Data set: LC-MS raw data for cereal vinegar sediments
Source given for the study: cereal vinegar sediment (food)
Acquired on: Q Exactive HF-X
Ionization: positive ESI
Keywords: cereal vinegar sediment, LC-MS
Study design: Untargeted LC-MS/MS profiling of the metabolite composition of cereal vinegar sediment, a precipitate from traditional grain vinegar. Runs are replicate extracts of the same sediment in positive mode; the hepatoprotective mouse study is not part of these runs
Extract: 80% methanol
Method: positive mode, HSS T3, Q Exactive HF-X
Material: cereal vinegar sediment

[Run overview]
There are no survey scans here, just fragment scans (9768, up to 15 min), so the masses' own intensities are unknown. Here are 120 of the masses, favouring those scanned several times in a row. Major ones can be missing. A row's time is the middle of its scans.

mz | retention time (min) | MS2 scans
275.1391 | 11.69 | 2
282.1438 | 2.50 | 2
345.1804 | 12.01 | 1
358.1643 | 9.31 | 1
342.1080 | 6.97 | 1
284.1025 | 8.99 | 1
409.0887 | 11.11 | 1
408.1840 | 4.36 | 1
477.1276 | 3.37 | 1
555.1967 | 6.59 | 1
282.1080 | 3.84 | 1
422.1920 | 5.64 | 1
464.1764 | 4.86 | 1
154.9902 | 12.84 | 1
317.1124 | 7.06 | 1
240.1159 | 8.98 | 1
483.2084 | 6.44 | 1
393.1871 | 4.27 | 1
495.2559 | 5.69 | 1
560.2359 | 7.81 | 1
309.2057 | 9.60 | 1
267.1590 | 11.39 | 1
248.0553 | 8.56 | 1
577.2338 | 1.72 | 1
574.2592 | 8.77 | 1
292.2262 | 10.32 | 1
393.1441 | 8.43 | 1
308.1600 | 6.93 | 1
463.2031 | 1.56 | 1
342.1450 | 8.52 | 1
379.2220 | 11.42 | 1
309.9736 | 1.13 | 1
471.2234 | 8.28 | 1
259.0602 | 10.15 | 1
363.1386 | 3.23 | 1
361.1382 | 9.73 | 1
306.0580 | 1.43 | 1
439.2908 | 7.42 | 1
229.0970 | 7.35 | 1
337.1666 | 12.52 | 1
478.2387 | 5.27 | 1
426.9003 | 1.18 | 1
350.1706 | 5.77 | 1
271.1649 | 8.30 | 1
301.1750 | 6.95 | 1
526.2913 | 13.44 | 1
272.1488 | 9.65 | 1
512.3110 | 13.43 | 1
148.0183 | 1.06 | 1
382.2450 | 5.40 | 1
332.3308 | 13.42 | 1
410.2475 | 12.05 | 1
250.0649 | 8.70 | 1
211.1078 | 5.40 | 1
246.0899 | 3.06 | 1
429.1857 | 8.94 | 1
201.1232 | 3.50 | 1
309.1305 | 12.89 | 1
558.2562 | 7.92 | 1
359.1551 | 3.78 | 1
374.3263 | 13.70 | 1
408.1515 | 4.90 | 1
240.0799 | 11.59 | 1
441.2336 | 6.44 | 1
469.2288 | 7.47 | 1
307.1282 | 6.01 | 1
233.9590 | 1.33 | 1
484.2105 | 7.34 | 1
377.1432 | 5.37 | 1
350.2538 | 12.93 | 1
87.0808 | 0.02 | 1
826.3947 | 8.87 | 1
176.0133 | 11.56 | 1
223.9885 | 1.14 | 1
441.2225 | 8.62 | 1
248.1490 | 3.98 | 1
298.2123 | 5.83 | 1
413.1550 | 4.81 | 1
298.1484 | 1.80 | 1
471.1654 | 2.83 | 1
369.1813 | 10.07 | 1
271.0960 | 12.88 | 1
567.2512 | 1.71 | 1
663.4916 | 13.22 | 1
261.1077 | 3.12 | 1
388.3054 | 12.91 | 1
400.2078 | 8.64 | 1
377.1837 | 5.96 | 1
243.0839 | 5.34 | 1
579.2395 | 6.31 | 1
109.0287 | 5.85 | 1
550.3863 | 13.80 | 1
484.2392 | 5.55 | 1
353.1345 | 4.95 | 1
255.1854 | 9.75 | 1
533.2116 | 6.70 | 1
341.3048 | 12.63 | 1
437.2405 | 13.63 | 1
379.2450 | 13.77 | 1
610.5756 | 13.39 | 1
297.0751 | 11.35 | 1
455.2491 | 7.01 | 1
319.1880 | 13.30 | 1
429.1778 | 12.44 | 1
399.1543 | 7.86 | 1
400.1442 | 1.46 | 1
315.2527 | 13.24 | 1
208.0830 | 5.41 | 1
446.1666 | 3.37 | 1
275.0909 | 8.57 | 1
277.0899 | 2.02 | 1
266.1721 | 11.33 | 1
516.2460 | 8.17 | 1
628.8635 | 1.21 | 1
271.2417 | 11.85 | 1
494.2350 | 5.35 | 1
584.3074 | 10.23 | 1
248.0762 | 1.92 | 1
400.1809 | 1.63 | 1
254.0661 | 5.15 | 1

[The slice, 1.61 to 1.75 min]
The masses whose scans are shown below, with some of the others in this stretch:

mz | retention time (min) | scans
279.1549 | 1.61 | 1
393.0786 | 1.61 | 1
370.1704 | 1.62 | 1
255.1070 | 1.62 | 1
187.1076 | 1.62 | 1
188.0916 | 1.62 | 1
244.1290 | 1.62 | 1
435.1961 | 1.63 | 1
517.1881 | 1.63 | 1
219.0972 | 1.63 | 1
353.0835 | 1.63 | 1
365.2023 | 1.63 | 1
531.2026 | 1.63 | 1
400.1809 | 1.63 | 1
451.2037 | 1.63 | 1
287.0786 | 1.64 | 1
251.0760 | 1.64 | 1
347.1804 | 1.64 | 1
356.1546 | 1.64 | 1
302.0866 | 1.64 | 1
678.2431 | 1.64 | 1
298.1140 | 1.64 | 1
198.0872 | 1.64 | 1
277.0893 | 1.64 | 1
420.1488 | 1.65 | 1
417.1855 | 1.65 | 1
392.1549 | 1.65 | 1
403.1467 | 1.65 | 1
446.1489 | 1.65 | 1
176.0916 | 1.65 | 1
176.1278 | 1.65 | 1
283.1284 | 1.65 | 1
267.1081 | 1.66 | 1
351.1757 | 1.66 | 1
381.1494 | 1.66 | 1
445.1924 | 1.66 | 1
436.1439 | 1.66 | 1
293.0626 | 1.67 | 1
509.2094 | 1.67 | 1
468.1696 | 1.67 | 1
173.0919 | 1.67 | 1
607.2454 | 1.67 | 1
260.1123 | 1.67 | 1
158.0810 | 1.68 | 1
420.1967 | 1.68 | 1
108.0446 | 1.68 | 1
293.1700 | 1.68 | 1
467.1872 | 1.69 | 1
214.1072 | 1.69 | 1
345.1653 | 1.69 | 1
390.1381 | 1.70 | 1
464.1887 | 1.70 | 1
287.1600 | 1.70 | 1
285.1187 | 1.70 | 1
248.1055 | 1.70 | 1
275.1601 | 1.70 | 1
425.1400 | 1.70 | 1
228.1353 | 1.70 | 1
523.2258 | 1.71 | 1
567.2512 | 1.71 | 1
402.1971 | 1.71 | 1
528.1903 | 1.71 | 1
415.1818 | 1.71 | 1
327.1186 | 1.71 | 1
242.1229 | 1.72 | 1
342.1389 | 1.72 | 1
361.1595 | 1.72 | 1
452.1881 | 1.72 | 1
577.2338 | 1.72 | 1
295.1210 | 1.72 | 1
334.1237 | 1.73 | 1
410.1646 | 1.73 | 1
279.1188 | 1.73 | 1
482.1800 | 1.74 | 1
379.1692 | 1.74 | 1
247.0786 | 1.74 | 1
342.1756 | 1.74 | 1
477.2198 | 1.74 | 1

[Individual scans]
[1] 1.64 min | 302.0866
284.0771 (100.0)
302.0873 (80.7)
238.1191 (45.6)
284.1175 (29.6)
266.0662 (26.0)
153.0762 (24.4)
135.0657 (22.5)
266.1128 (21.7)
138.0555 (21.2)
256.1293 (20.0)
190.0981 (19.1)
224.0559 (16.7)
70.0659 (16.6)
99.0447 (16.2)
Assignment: Ion C12H16NO8+, likely [M+H]+ of C12H15NO8; structure open. Estimated probability 0.72.
Annotated peaks: 302.0873 precursor | 284.0771 C12H14NO7+ (loss of H2O) | 266.0662 C12H12NO6+ (loss of 2 H2O) | 224.0559 C10H10NO5+ (loss of C2H6O3) | 138.0555 C7H8NO2+ | 135.0657 C5H11O4+ | 99.0447 C5H7O2+ | 70.0659 C4H8N+

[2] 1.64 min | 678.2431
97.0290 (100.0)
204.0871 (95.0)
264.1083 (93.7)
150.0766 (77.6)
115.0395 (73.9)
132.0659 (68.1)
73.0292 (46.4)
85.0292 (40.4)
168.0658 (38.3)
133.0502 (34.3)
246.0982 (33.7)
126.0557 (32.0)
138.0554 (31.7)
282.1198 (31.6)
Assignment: Low-mass fragments fit 168.0658 C8H10NO3+, 150.0766 C5H12NO4+, 138.0554 C7H8NO2+, 133.0502 C5H9O4+, 132.0659 C5H10NO3+, 126.0557 C6H8NO2+, 115.0395 C5H7O3+, 97.0290 C5H5O2+, 85.0292 C4H5O2+, 73.0292 C3H5O2+. Candidate ion formulas, none certain: C25H44NO20+, score 0.50. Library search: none.

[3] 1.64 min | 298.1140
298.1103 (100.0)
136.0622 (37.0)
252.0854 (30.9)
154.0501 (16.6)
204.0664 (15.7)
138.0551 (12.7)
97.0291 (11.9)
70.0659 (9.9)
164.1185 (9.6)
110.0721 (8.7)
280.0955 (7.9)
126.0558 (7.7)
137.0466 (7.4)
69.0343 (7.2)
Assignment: Neutral losses: C6H10O5 to 136.0622. Low-mass fragments fit 137.0466 C5H5N4O+, 136.0622 C5H6N5+, 110.0721 C5H8N3+, 97.0291 C5H5O2+, 70.0659 C4H8N+. No formula scored well. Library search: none.

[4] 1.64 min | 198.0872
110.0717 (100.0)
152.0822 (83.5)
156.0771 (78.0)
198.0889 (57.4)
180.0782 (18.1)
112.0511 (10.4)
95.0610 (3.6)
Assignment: Putatively N-Acetylhistidine (C8H11N3O3, [M+H]+): CC(=O)NC(Cc1cnc[nH]1)C(=O)O.
Annotated peaks: 198.0889 precursor | 180.0782 C8H10N3O2+ (loss of H2O) | 156.0771 C6H10N3O2+ (loss of C2H2O) | 152.0822 C7H10N3O+ (loss of CH2O2) | 110.0717 C5H8N3+ histidine immonium | 95.0610 C5H7N2+

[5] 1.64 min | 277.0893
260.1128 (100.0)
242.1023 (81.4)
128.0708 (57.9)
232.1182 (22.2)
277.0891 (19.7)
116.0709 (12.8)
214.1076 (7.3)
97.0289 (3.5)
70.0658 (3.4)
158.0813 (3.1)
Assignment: Ion formula C9H18NaO8+; adduct and structure open. This ion alone may not settle the call. Much of the strong signal is not assigned to this ion.

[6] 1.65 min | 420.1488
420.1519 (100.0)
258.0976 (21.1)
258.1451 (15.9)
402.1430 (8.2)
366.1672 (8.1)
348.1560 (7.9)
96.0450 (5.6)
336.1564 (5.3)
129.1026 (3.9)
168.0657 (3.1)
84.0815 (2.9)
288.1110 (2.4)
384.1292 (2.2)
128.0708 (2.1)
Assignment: Neutral losses: 2 H2O to 384.1292, C6H10O5 to 258.0976, C12H20O10 to 96.0450. Low-mass fragments fit 129.1026 C6H13N2O+, 128.0708 C6H10NO2+, 96.0450 C5H6NO+, 84.0815 C5H10N+. No formula scored well. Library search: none.

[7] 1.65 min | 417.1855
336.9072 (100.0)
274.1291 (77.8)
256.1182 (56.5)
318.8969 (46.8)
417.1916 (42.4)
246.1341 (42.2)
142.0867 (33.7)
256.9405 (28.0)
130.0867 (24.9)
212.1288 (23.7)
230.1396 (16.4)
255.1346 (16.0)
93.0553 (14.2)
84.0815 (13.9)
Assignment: Neutral losses: C6H10O5 to 255.1346. Low-mass fragments fit 142.0867 C7H12NO2+, 130.0867 C6H12NO2+, 93.0553 C3H9O3+, 84.0815 C5H10N+. No formula scored well. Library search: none.

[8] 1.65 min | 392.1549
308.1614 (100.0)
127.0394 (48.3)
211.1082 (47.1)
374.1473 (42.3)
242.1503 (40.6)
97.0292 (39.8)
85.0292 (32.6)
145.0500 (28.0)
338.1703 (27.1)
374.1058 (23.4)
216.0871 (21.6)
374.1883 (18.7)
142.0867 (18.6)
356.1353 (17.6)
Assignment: Best ion formula, uncertain: C16H26NO10+.

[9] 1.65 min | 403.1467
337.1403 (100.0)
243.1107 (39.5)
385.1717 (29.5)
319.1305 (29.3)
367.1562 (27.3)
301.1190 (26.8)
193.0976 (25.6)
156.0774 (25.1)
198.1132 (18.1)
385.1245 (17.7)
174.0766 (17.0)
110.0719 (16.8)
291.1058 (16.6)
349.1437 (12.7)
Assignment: Low-mass fragments fit 156.0774 C6H10N3O2+, 110.0719 C5H8N3+. No formula scored well. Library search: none.

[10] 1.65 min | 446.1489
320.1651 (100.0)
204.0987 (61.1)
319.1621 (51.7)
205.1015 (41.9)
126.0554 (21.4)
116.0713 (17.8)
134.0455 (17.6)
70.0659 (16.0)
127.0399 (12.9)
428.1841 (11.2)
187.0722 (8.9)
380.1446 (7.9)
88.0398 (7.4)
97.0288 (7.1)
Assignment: Low-mass fragments fit 127.0399 C6H7O3+, 126.0554 C6H8NO2+, 116.0713 C5H10NO2+, 97.0288 C5H5O2+, 88.0398 C3H6NO2+, 70.0659 C4H8N+. No formula scored well. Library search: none.

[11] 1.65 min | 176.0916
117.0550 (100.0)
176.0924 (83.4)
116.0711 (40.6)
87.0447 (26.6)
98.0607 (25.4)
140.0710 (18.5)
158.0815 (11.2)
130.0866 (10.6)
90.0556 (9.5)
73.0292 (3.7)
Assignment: Ion formula C7H14NO4+; adduct and structure open. Estimated probability 1.00.
Annotated peaks: 176.0924 precursor | 158.0815 C7H12NO3+ (loss of H2O) | 140.0710 C7H10NO2+ (loss of 2 H2O) | 130.0866 C6H12NO2+ (loss of CH2O2) | 117.0550 C5H9O3+ (loss of C2H5NO) | 116.0711 C5H10NO2+ (loss of C2H4O2) | 98.0607 C5H8NO+ (loss of C2H6O3) | 90.0556 C3H8NO2+ (loss of C4H6O2) | 87.0447 C4H7O2+ (loss of C3H7NO2)

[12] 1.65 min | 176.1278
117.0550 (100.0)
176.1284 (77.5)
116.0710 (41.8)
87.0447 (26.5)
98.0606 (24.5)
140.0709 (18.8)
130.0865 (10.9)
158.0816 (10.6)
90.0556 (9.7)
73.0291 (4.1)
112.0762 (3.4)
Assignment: Ion C8H18NO3+, likely [M]+ of C8H18NO3; structure open. Estimated probability 0.83.
Annotated peaks: 176.1284 precursor | 130.0865 C6H12NO2+ (loss of C2H6O) | 117.0550 C5H9O3+ (loss of C3H9N) | 116.0710 C5H10NO2+ (loss of C3H8O) | 98.0606 C5H8NO+ | 90.0556 C3H8NO2+ (loss of C5H10O) | 87.0447 C4H7O2+ (loss of C4H11NO) | 73.0291 C3H5O2+

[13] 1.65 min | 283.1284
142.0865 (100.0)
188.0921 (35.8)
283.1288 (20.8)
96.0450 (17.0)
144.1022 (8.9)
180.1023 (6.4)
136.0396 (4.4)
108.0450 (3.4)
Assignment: Best ion formula, uncertain: C13H19N2O5+. Estimated probability 0.63.
Annotated peaks: 283.1288 precursor | 188.0921 C8H14NO4+ (loss of C5H5NO) | 180.1023 C10H14NO2+ | 144.1022 C7H14NO2+ | 142.0865 C7H12NO2+ | 136.0396 C7H6NO2+ | 96.0450 C5H6NO+

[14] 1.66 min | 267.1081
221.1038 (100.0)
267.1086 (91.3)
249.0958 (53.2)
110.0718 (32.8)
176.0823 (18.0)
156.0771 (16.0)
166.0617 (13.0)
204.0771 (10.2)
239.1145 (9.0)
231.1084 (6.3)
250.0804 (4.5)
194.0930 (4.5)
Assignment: Ion formula C11H15N4O4+; adduct and structure open. Estimated probability 1.00.
Chance of each structure: O=C1CCC(C(=O)NC(Cc2cnc[nH]2)C(=O)O)N1 as [M+H]+ (0.06) | Glutamylhistidine, NC(CCC(=O)O)C(=O)NC(Cc1c[nH]cn1)C(=O)O as [M+H-H2O]+ (0.06) | not listed (0.88)
Annotated peaks: 267.1086 precursor | 239.1145 C10H15N4O3+ (loss of CO) | 221.1038 C10H13N4O2+ (loss of CH2O2) | 204.0771 C10H10N3O2+ (loss of CH5NO2) | 194.0930 C9H12N3O2+ (loss of C2H3NO2) | 176.0823 C9H10N3O+ (loss of C2H5NO3) | 166.0617 C7H8N3O2+ | 156.0771 C6H10N3O2+ | 110.0718 C5H8N3+

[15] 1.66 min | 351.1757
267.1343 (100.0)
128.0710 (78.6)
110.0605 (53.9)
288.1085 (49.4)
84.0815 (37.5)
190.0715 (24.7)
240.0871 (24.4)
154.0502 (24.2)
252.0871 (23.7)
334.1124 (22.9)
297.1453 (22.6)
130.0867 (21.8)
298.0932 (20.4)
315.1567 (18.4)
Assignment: Best ion formula, uncertain: C14H27N2O8+. Estimated probability 0.82.
Annotated peaks: 315.1567 C14H23N2O6+ (loss of 2 H2O) | 297.1453 C14H21N2O5+ (loss of 3 H2O) | 288.1085 C12H18NO7+ | 267.1343 C13H19N2O4+ | 252.0871 C12H14NO5+ | 240.0871 C11H14NO5+ | 190.0715 C7H12NO5+ | 154.0502 C7H8NO3+ | 130.0867 C6H12NO2+ | 128.0710 C6H10NO2+ | 110.0605 C6H8NO+ | 84.0815 C5H10N+

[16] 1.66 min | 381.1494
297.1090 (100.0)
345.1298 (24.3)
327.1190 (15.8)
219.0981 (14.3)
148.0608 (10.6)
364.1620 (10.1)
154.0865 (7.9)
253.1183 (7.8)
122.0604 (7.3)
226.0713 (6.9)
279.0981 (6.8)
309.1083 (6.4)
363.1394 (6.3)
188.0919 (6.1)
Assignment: Neutral losses: 2 H2O to 345.1298, 3 H2O to 327.1190, C6H10O5 to 219.0981. Low-mass fragments fit 154.0865 C8H12NO2+, 122.0604 C7H8NO+. No formula scored well. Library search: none.

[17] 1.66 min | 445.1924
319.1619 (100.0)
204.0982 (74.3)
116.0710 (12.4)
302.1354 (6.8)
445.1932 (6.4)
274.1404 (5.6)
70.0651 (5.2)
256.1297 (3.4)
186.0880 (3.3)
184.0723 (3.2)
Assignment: Ion C18H29N4O9+, likely [M+H]+ of C18H28N4O9; structure open. Estimated probability 0.77.
Annotated peaks: 445.1932 precursor | 319.1619 C12H23N4O6+ | 302.1354 C12H20N3O6+ | 274.1404 C11H20N3O5+ | 204.0982 C7H14N3O4+ | 116.0710 C5H10NO2+ | 70.0651 C4H8N+

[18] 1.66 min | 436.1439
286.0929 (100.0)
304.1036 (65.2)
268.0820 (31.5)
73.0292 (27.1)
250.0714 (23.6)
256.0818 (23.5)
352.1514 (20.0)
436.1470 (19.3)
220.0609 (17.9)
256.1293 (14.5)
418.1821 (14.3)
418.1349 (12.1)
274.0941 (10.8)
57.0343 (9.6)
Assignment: Best ion formula, uncertain: C17H26NO12+. Estimated probability 0.58.
Annotated peaks: 436.1470 precursor | 418.1349 C17H24NO11+ (loss of H2O) | 304.1036 C12H18NO8+ | 286.0929 C12H16NO7+ | 274.0941 C11H16NO7+ | 268.0820 C12H14NO6+ | 256.0818 C11H14NO6+ | 220.0609 C11H10NO4+ | 73.0292 C3H5O2+ | 57.0343 C3H5O+

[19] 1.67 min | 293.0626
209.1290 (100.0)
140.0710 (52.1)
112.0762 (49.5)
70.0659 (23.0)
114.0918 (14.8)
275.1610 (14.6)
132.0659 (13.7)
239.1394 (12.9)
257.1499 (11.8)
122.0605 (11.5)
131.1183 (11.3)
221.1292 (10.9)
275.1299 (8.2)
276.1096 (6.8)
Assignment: Low-mass fragments fit 132.0659 C5H10NO3+, 70.0659 C4H8N+. No formula scored well. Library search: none.

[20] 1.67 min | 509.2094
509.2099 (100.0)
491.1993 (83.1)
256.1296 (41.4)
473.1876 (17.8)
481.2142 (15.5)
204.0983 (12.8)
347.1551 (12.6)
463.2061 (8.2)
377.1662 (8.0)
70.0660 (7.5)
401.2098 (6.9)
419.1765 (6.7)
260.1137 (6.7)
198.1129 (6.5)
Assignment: No formula scored well. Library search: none.

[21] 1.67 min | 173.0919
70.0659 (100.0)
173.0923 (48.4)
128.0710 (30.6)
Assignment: Ion formula C7H13N2O3+; adduct and structure open. Estimated probability 1.00. Likely class: Carboxylic acids and derivatives.
Annotated peaks: 173.0923 precursor | 128.0710 C6H10NO2+ (loss of CH3NO) | 70.0659 C4H8N+

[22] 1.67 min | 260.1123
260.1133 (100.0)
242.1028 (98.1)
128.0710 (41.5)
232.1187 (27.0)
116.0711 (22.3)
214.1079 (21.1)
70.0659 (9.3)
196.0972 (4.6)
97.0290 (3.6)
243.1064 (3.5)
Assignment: Ion formula C11H18NO6+; adduct and structure open. Estimated probability 1.00.
Annotated peaks: 260.1133 precursor | 242.1028 C11H16NO5+ (loss of H2O) | 232.1187 C10H18NO5+ (loss of CO) | 214.1079 C10H16NO4+ (loss of CH2O2) | 196.0972 C10H14NO3+ (loss of CH2O2 + H2O) | 128.0710 C6H10NO2+ | 116.0711 C5H10NO2+ | 70.0659 C4H8N+

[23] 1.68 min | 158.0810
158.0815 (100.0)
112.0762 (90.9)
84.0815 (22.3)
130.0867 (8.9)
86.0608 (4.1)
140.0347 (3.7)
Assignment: Ion formula C7H12NO3+; adduct and structure open. Estimated probability 1.00.
Annotated peaks: 158.0815 precursor | 130.0867 C6H12NO2+ (loss of CO) | 112.0762 C6H10NO+ (loss of CH2O2) | 86.0608 C4H8NO+ (loss of C3H4O2) | 84.0815 C5H10N+ (loss of C2H2O3)

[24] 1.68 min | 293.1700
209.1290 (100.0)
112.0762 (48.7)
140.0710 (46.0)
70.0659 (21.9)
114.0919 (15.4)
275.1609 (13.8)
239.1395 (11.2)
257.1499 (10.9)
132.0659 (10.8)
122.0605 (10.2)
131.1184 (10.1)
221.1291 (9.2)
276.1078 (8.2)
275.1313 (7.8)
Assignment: Ion C12H25N2O6+, likely [M+H]+ of C12H24N2O6; structure open. Estimated probability 0.84.
Annotated peaks: 275.1609 C12H23N2O5+ (loss of H2O) | 257.1499 C12H21N2O4+ (loss of 2 H2O) | 239.1395 C12H19N2O3+ (loss of 3 H2O) | 221.1291 C12H17N2O2+ | 209.1290 C11H17N2O2+ | 140.0710 C7H10NO2+ | 132.0659 C5H10NO3+ | 131.1184 C6H15N2O+ | 122.0605 C7H8NO+ | 114.0919 C6H12NO+ | 112.0762 C6H10NO+ | 70.0659 C4H8N+

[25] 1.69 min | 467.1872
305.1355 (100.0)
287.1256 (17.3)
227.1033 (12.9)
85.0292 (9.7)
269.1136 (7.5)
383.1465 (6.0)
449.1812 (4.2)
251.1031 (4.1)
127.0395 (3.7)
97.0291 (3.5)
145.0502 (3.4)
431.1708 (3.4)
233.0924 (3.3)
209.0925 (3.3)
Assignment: Ion formula C18H31N2O12+; adduct and structure open. Estimated probability 1.00.
Annotated peaks: 383.1465 C17H23N2O8+ | 305.1355 C12H21N2O7+ | 287.1256 C12H19N2O6+ | 269.1136 C12H17N2O5+ | 251.1031 C12H15N2O4+ | 227.1033 C10H15N2O4+ | 85.0292 C4H5O2+

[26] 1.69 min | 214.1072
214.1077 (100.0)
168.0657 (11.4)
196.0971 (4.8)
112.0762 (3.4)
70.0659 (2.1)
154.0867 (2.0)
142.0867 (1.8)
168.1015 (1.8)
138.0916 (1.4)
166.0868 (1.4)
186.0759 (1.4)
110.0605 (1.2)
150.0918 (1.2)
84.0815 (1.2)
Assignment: Ion formula C10H16NO4+; adduct and structure open. Possibly formed in the source. Estimated probability 1.00.
Annotated peaks: 214.1077 precursor | 196.0971 C10H14NO3+ (loss of H2O) | 168.0657 C8H10NO3+ (loss of C2H6O) | 166.0868 C9H12NO2+ (loss of CH4O2) | 154.0867 C8H12NO2+ (loss of C2H4O2) | 150.0918 C9H12NO+ (loss of CH2O2 + H2O) | 142.0867 C7H12NO2+ (loss of C3H4O2) | 138.0916 C8H12NO+ (loss of C2H4O3) | 112.0762 C6H10NO+ | 110.0605 C6H8NO+ | 84.0815 C5H10N+ | 70.0659 C4H8N+

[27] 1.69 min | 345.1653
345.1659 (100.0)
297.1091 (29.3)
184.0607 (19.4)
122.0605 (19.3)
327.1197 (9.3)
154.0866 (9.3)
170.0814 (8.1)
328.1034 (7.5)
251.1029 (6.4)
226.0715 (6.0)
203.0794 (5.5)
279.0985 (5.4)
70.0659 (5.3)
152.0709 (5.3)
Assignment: Best ion formula, uncertain: C15H25N2O7+. Estimated probability 0.80.
Annotated peaks: 345.1659 precursor | 297.1091 C13H17N2O6+ | 279.0985 C13H15N2O5+ | 251.1029 C12H15N2O4+ | 226.0715 C10H12NO5+ | 184.0607 C8H10NO4+ | 170.0814 C8H12NO3+ | 154.0866 C8H12NO2+ | 152.0709 C8H10NO2+ | 122.0605 C7H8NO+ | 70.0659 C4H8N+

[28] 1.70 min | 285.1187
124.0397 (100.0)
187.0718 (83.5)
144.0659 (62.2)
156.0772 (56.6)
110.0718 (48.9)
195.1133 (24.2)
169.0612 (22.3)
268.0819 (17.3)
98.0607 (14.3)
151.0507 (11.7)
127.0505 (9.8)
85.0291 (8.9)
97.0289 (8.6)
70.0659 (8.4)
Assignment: Best ion formula, uncertain: C11H17N4O5+. This ion alone may not settle the call. Estimated probability 0.56.
Annotated peaks: 195.1133 C10H15N2O2+ (loss of CH2N2O3) | 187.0718 C7H11N2O4+ (loss of C4H6N2O) | 169.0612 C7H9N2O3+ | 156.0772 C6H10N3O2+ | 151.0507 C7H7N2O2+ | 144.0659 C6H10NO3+ | 127.0505 C5H7N2O2+ | 124.0397 C6H6NO2+ | 110.0718 C5H8N3+ | 98.0607 C5H8NO+ | 97.0289 C5H5O2+ | 85.0291 C4H5O2+ | 70.0659 C4H8N+

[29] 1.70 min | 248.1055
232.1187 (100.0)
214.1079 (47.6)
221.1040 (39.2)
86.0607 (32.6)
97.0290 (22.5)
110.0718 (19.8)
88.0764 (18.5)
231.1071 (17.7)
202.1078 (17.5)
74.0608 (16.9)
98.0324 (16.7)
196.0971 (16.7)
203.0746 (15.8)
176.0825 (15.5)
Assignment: Low-mass fragments fit 110.0718 C5H8N3+, 97.0290 C5H5O2+, 88.0764 C4H10NO+, 86.0607 C4H8NO+, 74.0608 C3H8NO+. No formula scored well. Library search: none.

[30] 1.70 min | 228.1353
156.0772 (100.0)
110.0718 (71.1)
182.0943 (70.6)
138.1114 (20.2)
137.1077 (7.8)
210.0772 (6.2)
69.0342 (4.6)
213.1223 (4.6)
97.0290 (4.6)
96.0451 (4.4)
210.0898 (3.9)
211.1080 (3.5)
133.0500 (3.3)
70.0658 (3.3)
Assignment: Neutral losses: C2H6O to 182.0943. Low-mass fragments fit 156.0772 C6H10N3O2+, 137.1077 C8H13N2+, 110.0718 C5H8N3+. No formula scored well. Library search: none.

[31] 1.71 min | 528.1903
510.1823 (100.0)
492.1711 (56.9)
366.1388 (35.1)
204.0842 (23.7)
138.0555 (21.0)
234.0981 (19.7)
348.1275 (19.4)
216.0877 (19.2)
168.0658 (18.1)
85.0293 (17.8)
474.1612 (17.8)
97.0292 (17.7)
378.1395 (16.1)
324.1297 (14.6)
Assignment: Best ion formula, uncertain: C20H34NO15+. This scan alone may not settle the call. Estimated probability 0.77.
Annotated peaks: 510.1823 C20H32NO14+ (loss of H2O) | 474.1612 C20H28NO12+ (loss of 3 H2O) | 324.1297 C12H22NO9+ | 234.0981 C9H16NO6+ | 216.0877 C9H14NO5+ | 168.0658 C8H10NO3+ | 138.0555 C7H8NO2+ | 97.0292 C5H5O2+ | 85.0293 C4H5O2+

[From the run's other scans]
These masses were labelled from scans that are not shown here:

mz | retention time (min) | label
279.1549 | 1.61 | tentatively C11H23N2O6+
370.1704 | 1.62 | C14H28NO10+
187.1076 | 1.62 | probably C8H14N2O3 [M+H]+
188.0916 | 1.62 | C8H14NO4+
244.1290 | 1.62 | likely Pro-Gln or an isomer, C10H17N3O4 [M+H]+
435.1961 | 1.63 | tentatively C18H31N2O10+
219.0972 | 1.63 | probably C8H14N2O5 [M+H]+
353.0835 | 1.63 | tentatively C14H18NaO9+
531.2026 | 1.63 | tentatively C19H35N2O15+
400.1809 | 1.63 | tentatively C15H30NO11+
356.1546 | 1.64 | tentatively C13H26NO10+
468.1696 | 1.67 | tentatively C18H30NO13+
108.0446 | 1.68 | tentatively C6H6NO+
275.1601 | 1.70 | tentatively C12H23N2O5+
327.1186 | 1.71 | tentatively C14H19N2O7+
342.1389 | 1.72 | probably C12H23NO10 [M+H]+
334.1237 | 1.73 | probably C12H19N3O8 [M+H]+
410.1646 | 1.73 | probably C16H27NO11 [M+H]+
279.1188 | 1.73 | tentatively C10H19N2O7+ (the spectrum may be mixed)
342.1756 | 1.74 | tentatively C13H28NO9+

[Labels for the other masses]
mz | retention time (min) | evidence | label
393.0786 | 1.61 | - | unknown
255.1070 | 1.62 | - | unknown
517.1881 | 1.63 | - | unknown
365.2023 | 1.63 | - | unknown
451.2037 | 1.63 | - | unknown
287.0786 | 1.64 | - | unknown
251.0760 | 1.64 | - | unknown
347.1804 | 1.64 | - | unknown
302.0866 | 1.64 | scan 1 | probably C12H15NO8 [M+H]+
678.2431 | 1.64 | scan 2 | unknown
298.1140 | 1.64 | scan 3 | unknown
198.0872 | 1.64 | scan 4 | putatively N-Acetylhistidine, C8H11N3O3 [M+H]+
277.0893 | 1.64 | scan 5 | probably C9H18NaO8+ (the spectrum may be mixed)
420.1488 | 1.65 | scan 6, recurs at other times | unknown (perhaps background, or a peak's tail)
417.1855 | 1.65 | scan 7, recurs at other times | unknown (perhaps background, or a peak's tail)
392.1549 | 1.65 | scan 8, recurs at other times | tentatively C16H26NO10+ (perhaps background, or a peak's tail)
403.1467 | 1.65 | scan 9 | unknown
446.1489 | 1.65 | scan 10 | unknown
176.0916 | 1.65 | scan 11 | C7H14NO4+
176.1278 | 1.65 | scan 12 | probably C8H18NO3 [M]+
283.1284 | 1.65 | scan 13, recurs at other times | tentatively C13H19N2O5+ (perhaps background, or a peak's tail)
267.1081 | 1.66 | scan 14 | C11H15N4O4+
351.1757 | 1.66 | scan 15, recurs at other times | tentatively C14H27N2O8+ (perhaps background, or a peak's tail)
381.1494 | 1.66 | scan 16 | unknown
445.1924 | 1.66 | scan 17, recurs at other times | probably C18H28N4O9 [M+H]+ (perhaps background, or a peak's tail)
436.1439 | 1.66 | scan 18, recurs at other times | tentatively C17H26NO12+ (perhaps background, or a peak's tail)
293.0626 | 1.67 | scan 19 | unknown
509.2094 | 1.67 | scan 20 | unknown
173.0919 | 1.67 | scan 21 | C7H13N2O3+
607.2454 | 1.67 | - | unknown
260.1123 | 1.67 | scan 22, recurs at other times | C11H18NO6+ (perhaps background, or a peak's tail)
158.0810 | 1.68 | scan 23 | C7H12NO3+
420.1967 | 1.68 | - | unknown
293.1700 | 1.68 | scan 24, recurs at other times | probably C12H24N2O6 [M+H]+ (perhaps background, or a peak's tail)
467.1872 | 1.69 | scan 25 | C18H31N2O12+
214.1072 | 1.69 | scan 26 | C10H16NO4+
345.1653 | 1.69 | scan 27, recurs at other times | tentatively C15H25N2O7+ (perhaps background, or a peak's tail)
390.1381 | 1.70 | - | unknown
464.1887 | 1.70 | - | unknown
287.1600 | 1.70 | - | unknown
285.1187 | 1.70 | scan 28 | tentatively C11H17N4O5+
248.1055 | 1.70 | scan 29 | unknown
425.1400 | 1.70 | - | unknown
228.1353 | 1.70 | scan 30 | unknown
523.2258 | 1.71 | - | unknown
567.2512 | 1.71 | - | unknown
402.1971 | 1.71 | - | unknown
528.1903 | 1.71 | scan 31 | tentatively C20H34NO15+
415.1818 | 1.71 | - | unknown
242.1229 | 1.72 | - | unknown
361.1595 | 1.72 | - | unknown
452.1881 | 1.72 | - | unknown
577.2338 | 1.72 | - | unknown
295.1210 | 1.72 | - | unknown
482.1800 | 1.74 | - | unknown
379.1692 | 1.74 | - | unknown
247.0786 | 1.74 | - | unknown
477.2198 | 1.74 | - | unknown